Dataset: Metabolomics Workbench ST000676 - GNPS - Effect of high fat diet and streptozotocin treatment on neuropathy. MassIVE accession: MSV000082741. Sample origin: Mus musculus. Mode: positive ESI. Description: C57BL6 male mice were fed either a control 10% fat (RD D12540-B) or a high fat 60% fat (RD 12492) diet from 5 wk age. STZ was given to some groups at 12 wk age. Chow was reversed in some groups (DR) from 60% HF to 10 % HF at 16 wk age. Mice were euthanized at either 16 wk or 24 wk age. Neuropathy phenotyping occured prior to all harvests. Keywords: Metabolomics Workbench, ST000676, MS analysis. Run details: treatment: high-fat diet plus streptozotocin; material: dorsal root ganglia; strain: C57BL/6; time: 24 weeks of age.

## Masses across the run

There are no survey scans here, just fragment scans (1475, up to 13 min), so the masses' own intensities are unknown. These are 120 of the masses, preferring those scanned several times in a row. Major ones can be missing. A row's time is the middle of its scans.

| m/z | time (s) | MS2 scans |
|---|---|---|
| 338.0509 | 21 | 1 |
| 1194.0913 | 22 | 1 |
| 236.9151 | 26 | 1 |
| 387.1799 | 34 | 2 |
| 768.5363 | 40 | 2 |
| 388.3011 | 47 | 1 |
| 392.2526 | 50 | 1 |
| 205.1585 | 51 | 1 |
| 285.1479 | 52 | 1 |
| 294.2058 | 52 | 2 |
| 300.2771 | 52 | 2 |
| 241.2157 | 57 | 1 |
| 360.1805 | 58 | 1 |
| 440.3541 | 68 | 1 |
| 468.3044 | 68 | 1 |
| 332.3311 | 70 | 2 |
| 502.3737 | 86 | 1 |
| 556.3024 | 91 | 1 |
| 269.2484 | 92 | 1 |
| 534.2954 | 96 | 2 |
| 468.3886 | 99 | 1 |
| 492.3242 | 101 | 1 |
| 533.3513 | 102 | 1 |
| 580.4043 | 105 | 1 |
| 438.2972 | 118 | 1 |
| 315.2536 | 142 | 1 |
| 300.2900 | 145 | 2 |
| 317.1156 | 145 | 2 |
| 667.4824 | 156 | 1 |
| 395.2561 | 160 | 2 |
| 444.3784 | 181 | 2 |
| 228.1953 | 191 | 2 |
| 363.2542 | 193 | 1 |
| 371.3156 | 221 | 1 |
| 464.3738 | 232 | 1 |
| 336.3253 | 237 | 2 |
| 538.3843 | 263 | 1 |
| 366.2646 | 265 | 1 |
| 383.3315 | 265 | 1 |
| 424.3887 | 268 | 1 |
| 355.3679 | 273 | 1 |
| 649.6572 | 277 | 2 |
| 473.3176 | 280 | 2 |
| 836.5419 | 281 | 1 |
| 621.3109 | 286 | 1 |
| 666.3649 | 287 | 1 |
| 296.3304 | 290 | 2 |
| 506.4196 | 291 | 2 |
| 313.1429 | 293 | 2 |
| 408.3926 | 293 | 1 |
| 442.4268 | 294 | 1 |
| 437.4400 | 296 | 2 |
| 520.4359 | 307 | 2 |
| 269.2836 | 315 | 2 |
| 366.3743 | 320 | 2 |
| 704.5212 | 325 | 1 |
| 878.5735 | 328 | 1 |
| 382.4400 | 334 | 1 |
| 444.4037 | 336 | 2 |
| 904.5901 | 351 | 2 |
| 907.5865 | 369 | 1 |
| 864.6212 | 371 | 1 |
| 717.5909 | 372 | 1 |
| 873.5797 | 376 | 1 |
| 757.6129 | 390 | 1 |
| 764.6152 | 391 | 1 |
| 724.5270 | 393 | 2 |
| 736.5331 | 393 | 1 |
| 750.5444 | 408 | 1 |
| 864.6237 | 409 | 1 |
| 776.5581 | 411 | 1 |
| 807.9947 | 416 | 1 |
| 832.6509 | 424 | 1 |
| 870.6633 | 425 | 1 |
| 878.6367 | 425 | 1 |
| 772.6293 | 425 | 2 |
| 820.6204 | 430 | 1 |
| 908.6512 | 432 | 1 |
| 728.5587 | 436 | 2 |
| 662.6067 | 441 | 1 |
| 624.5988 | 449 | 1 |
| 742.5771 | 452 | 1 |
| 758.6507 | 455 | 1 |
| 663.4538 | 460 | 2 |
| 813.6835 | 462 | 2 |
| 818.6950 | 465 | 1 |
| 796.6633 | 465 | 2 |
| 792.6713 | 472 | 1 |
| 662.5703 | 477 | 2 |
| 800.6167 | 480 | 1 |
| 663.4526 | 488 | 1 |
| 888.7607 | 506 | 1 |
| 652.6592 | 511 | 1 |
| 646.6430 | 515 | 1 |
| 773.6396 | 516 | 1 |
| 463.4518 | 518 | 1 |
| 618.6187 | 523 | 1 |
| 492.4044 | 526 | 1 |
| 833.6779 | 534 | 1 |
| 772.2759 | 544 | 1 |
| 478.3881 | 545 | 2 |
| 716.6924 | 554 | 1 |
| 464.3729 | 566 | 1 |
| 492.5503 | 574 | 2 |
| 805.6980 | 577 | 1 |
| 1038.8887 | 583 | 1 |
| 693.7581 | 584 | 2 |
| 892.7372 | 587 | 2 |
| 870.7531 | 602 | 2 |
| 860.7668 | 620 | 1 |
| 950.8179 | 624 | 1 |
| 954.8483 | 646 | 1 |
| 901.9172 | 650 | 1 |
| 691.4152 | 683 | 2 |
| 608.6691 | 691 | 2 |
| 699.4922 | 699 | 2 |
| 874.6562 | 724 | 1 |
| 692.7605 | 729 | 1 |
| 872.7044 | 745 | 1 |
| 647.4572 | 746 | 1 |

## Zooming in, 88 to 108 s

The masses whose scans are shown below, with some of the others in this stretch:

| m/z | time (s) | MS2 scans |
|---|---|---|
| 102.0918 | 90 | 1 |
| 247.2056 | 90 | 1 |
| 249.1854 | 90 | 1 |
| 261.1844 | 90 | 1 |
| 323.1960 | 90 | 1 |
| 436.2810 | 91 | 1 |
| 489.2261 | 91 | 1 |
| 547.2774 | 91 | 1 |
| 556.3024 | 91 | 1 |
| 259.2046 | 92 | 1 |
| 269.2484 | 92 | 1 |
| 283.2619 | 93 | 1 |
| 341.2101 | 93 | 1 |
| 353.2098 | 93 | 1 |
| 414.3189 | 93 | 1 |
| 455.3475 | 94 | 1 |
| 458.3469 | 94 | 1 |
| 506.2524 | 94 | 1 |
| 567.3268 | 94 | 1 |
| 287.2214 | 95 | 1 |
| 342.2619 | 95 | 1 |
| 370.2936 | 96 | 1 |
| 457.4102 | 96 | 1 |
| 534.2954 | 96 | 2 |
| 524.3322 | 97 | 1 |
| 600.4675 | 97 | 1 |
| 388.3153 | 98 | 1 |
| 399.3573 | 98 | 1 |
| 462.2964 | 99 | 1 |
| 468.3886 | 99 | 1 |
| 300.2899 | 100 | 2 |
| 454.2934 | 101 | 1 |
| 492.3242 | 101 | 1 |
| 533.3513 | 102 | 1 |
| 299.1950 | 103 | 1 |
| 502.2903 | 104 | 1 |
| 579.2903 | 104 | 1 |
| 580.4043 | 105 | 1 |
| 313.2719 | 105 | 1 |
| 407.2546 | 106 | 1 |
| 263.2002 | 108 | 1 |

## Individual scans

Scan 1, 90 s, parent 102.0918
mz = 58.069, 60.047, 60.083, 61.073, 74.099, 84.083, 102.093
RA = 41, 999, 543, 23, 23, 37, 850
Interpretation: Ion formula probably C5H12NO+.

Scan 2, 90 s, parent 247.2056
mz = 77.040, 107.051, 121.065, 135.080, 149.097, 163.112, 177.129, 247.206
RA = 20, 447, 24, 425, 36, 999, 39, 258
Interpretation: Ion formula probably C17H27O+. Confidence 0.64.
Peak assignments: 247.206: C17H27O+ (precursor) | 163.112: C11H15O+ (C6H12 lost) | 135.080: C9H11O+

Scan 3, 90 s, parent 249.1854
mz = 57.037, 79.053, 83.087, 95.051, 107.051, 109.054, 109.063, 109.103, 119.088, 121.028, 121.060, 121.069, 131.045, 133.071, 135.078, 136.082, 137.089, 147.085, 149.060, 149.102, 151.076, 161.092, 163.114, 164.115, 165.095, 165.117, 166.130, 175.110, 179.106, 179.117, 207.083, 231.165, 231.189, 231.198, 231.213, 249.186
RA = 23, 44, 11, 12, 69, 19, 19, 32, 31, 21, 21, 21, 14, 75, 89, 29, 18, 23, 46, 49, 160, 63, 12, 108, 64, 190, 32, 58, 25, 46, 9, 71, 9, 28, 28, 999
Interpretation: Ion formula probably C16H25O2+. A better scan would help confirm this.

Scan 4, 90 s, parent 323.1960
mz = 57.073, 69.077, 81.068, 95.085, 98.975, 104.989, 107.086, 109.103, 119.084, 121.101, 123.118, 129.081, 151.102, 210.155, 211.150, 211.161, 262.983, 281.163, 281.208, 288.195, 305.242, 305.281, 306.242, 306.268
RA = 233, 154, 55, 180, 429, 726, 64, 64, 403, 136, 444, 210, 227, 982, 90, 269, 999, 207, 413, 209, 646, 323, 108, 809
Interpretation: By mass alone: 123.118 C9H15+, 121.101 C9H13+, 107.086 C8H11+, 95.085 C7H11+.

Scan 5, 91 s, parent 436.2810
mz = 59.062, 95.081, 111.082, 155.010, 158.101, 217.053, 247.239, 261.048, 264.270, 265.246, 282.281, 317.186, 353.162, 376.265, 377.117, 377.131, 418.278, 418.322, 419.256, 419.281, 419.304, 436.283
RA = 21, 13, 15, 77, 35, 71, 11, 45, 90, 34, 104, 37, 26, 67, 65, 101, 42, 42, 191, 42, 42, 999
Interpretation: Ion formula C21H43NO6P+; adduct and structure open. A better scan would help confirm this.

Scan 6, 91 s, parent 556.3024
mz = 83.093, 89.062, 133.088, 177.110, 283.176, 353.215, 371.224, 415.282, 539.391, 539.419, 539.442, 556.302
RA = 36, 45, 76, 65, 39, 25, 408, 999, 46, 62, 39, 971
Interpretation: Ion formula probably C28H47NO8P+.

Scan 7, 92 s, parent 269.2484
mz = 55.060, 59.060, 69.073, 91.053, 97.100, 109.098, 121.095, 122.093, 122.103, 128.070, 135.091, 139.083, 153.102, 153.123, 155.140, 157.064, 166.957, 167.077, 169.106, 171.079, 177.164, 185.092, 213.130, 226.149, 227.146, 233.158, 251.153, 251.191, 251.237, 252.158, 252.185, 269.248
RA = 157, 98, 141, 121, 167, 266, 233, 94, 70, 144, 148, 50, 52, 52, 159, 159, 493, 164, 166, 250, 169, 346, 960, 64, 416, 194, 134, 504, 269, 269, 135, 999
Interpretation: Ion formula probably C17H33O2+. A better scan would help confirm this.

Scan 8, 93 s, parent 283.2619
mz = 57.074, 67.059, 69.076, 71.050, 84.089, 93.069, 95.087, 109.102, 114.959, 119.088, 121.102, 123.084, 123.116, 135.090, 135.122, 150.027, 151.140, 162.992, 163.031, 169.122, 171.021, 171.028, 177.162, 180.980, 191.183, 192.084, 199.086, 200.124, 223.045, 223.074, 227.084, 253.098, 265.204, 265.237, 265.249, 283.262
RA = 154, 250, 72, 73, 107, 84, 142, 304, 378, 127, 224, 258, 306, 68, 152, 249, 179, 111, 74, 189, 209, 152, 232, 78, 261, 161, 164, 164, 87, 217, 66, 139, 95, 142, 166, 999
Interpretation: Ion formula probably C18H35O2+.

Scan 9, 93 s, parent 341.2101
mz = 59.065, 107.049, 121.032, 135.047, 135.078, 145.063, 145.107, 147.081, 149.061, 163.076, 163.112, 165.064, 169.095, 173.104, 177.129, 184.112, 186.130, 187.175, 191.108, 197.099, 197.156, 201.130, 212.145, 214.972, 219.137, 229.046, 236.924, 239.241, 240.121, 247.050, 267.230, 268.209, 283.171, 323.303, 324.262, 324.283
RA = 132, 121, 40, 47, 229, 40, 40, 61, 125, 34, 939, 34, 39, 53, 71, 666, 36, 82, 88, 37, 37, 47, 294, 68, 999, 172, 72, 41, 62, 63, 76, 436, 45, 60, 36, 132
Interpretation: Ion formula probably C22H29O3+. A better scan would help confirm this.

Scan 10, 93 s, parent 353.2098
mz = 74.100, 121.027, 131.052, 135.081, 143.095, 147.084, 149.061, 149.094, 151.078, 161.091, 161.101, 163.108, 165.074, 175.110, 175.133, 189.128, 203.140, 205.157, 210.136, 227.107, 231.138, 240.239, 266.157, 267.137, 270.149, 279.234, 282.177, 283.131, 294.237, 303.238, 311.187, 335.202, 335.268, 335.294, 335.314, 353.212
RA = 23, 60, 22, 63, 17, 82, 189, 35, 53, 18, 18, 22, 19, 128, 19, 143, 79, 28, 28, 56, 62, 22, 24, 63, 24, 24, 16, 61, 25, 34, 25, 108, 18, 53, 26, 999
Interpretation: Ion formula probably C23H29O3+.

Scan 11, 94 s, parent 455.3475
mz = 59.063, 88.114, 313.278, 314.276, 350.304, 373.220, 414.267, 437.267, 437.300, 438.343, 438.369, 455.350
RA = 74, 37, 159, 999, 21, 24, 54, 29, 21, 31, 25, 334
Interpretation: Ion formula C25H47N2O5+; adduct and structure open. This ion alone may not settle the call.

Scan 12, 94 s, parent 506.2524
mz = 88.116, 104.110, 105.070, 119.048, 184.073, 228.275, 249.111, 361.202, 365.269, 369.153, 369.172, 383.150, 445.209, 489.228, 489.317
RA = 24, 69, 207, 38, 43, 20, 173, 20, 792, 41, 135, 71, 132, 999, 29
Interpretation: Neutral losses: NH3 to 489.228. Tentative formulas, best first: C22H40N3O8S+ 0.64. Under C22H40N3O8S+: fragments: 489.228 C22H37N2O8S+, 383.150 C14H27N2O8S+, 369.172 C19H29O5S+, 369.153 C18H25O8+, 105.070 C8H9+.

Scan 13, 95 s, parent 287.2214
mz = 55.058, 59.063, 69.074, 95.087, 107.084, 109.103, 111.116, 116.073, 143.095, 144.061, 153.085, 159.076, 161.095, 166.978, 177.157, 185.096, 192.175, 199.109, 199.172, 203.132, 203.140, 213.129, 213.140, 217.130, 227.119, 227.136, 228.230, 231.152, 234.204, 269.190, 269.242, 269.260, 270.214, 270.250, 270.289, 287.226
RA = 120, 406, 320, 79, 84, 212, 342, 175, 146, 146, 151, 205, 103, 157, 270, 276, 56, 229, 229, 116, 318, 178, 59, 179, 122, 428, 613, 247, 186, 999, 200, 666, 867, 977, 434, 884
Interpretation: Ion formula probably C16H31O4+.

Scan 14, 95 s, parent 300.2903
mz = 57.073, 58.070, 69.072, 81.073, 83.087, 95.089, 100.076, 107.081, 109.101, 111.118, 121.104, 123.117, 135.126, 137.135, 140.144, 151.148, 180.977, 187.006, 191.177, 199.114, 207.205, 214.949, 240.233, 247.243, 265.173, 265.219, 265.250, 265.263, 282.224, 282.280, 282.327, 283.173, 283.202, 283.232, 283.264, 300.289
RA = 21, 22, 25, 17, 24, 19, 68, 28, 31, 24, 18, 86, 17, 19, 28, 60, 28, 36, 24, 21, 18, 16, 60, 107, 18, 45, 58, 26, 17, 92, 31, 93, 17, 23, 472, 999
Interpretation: Ion formula C18H38NO2+; adduct and structure open. Confidence 1.00.
Peak assignments: 300.289: C18H38NO2+ (precursor) | 283.264: C18H35O2+ (NH3 lost) | 282.280: C18H36NO+ (H2O lost) | 247.243: C18H31+ (2 H2O + NH3 lost) | 240.233: C15H30NO+ (C3H8O lost) | 151.148: C11H19+ | 140.144: C9H18N+ | 123.117: C9H15+ | 111.118: C8H15+ | 109.101: C8H13+ | 100.076: C5H10NO+

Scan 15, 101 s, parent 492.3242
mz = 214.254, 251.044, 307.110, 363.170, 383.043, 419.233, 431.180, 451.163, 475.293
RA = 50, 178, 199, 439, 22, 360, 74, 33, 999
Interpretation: Ion formula probably C28H47NO4P+. This ion alone may not settle the call.

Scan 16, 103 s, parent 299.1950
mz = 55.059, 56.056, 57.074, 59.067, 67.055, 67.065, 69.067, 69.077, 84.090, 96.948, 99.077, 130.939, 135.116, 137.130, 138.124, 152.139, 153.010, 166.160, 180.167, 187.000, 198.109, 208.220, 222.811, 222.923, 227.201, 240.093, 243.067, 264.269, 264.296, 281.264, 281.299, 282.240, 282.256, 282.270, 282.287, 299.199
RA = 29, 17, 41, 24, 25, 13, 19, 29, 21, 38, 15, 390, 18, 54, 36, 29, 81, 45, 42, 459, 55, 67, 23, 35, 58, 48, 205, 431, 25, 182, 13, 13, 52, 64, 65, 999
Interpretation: By mass alone: 67.055 C5H7+.

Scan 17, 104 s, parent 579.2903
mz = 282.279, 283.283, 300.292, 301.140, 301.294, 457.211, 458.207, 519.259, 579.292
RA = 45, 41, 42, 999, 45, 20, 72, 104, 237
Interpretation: Ion formula C32H44NaO8+; adduct and structure open. A better scan would help confirm this. Confidence 0.94.
Peak assignments: 579.292: C32H44NaO8+ (precursor) | 301.140: C16H22NaO4+

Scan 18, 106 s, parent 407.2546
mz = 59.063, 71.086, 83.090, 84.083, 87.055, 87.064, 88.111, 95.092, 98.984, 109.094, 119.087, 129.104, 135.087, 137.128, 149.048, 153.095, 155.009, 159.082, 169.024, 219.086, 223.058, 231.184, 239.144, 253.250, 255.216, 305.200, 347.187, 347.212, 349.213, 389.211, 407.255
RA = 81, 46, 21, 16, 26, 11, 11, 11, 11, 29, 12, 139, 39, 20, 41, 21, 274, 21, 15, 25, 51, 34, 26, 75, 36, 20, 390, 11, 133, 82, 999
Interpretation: By mass alone: 87.055 C3H7N2O+, 71.086 C5H11+.

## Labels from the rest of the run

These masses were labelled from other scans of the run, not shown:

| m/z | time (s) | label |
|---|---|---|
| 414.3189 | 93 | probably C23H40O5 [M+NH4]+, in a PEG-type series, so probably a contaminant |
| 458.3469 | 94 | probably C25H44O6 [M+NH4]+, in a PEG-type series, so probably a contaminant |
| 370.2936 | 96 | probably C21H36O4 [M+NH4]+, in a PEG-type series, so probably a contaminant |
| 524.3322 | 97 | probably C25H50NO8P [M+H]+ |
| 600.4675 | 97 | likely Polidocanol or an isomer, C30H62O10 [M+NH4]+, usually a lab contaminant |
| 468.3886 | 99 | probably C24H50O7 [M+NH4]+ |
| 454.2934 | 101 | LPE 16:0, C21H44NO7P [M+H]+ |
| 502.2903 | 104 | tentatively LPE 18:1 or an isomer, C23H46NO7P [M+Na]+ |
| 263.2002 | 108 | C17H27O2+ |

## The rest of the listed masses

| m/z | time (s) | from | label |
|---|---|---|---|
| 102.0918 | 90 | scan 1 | tentatively C5H12NO+ |
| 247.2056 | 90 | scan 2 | tentatively C17H27O+ |
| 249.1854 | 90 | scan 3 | tentatively C16H25O2+ |
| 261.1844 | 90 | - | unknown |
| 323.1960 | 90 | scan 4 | unknown |
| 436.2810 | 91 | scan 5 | probably C21H43NO6P+ |
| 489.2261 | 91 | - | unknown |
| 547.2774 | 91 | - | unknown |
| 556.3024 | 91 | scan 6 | tentatively C28H47NO8P+ |
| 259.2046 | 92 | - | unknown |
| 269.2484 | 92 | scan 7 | tentatively C17H33O2+ |
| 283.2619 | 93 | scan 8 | tentatively C18H35O2+ |
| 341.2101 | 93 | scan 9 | tentatively C22H29O3+ |
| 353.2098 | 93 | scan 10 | tentatively C23H29O3+ |
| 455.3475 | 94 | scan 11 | probably C25H47N2O5+ |
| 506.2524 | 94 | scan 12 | unknown |
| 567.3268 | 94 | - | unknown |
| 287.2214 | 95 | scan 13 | tentatively C16H31O4+ |
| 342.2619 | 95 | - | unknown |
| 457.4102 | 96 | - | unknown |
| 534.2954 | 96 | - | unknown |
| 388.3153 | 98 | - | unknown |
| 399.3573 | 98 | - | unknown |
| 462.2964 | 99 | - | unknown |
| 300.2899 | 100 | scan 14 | C18H38NO2+ |
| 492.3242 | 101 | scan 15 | tentatively C28H47NO4P+ |
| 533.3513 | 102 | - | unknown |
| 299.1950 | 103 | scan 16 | unknown |
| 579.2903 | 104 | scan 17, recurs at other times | probably C32H44NaO8+ (perhaps background, or a peak's tail) |
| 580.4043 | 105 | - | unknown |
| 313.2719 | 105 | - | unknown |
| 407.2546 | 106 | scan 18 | unknown |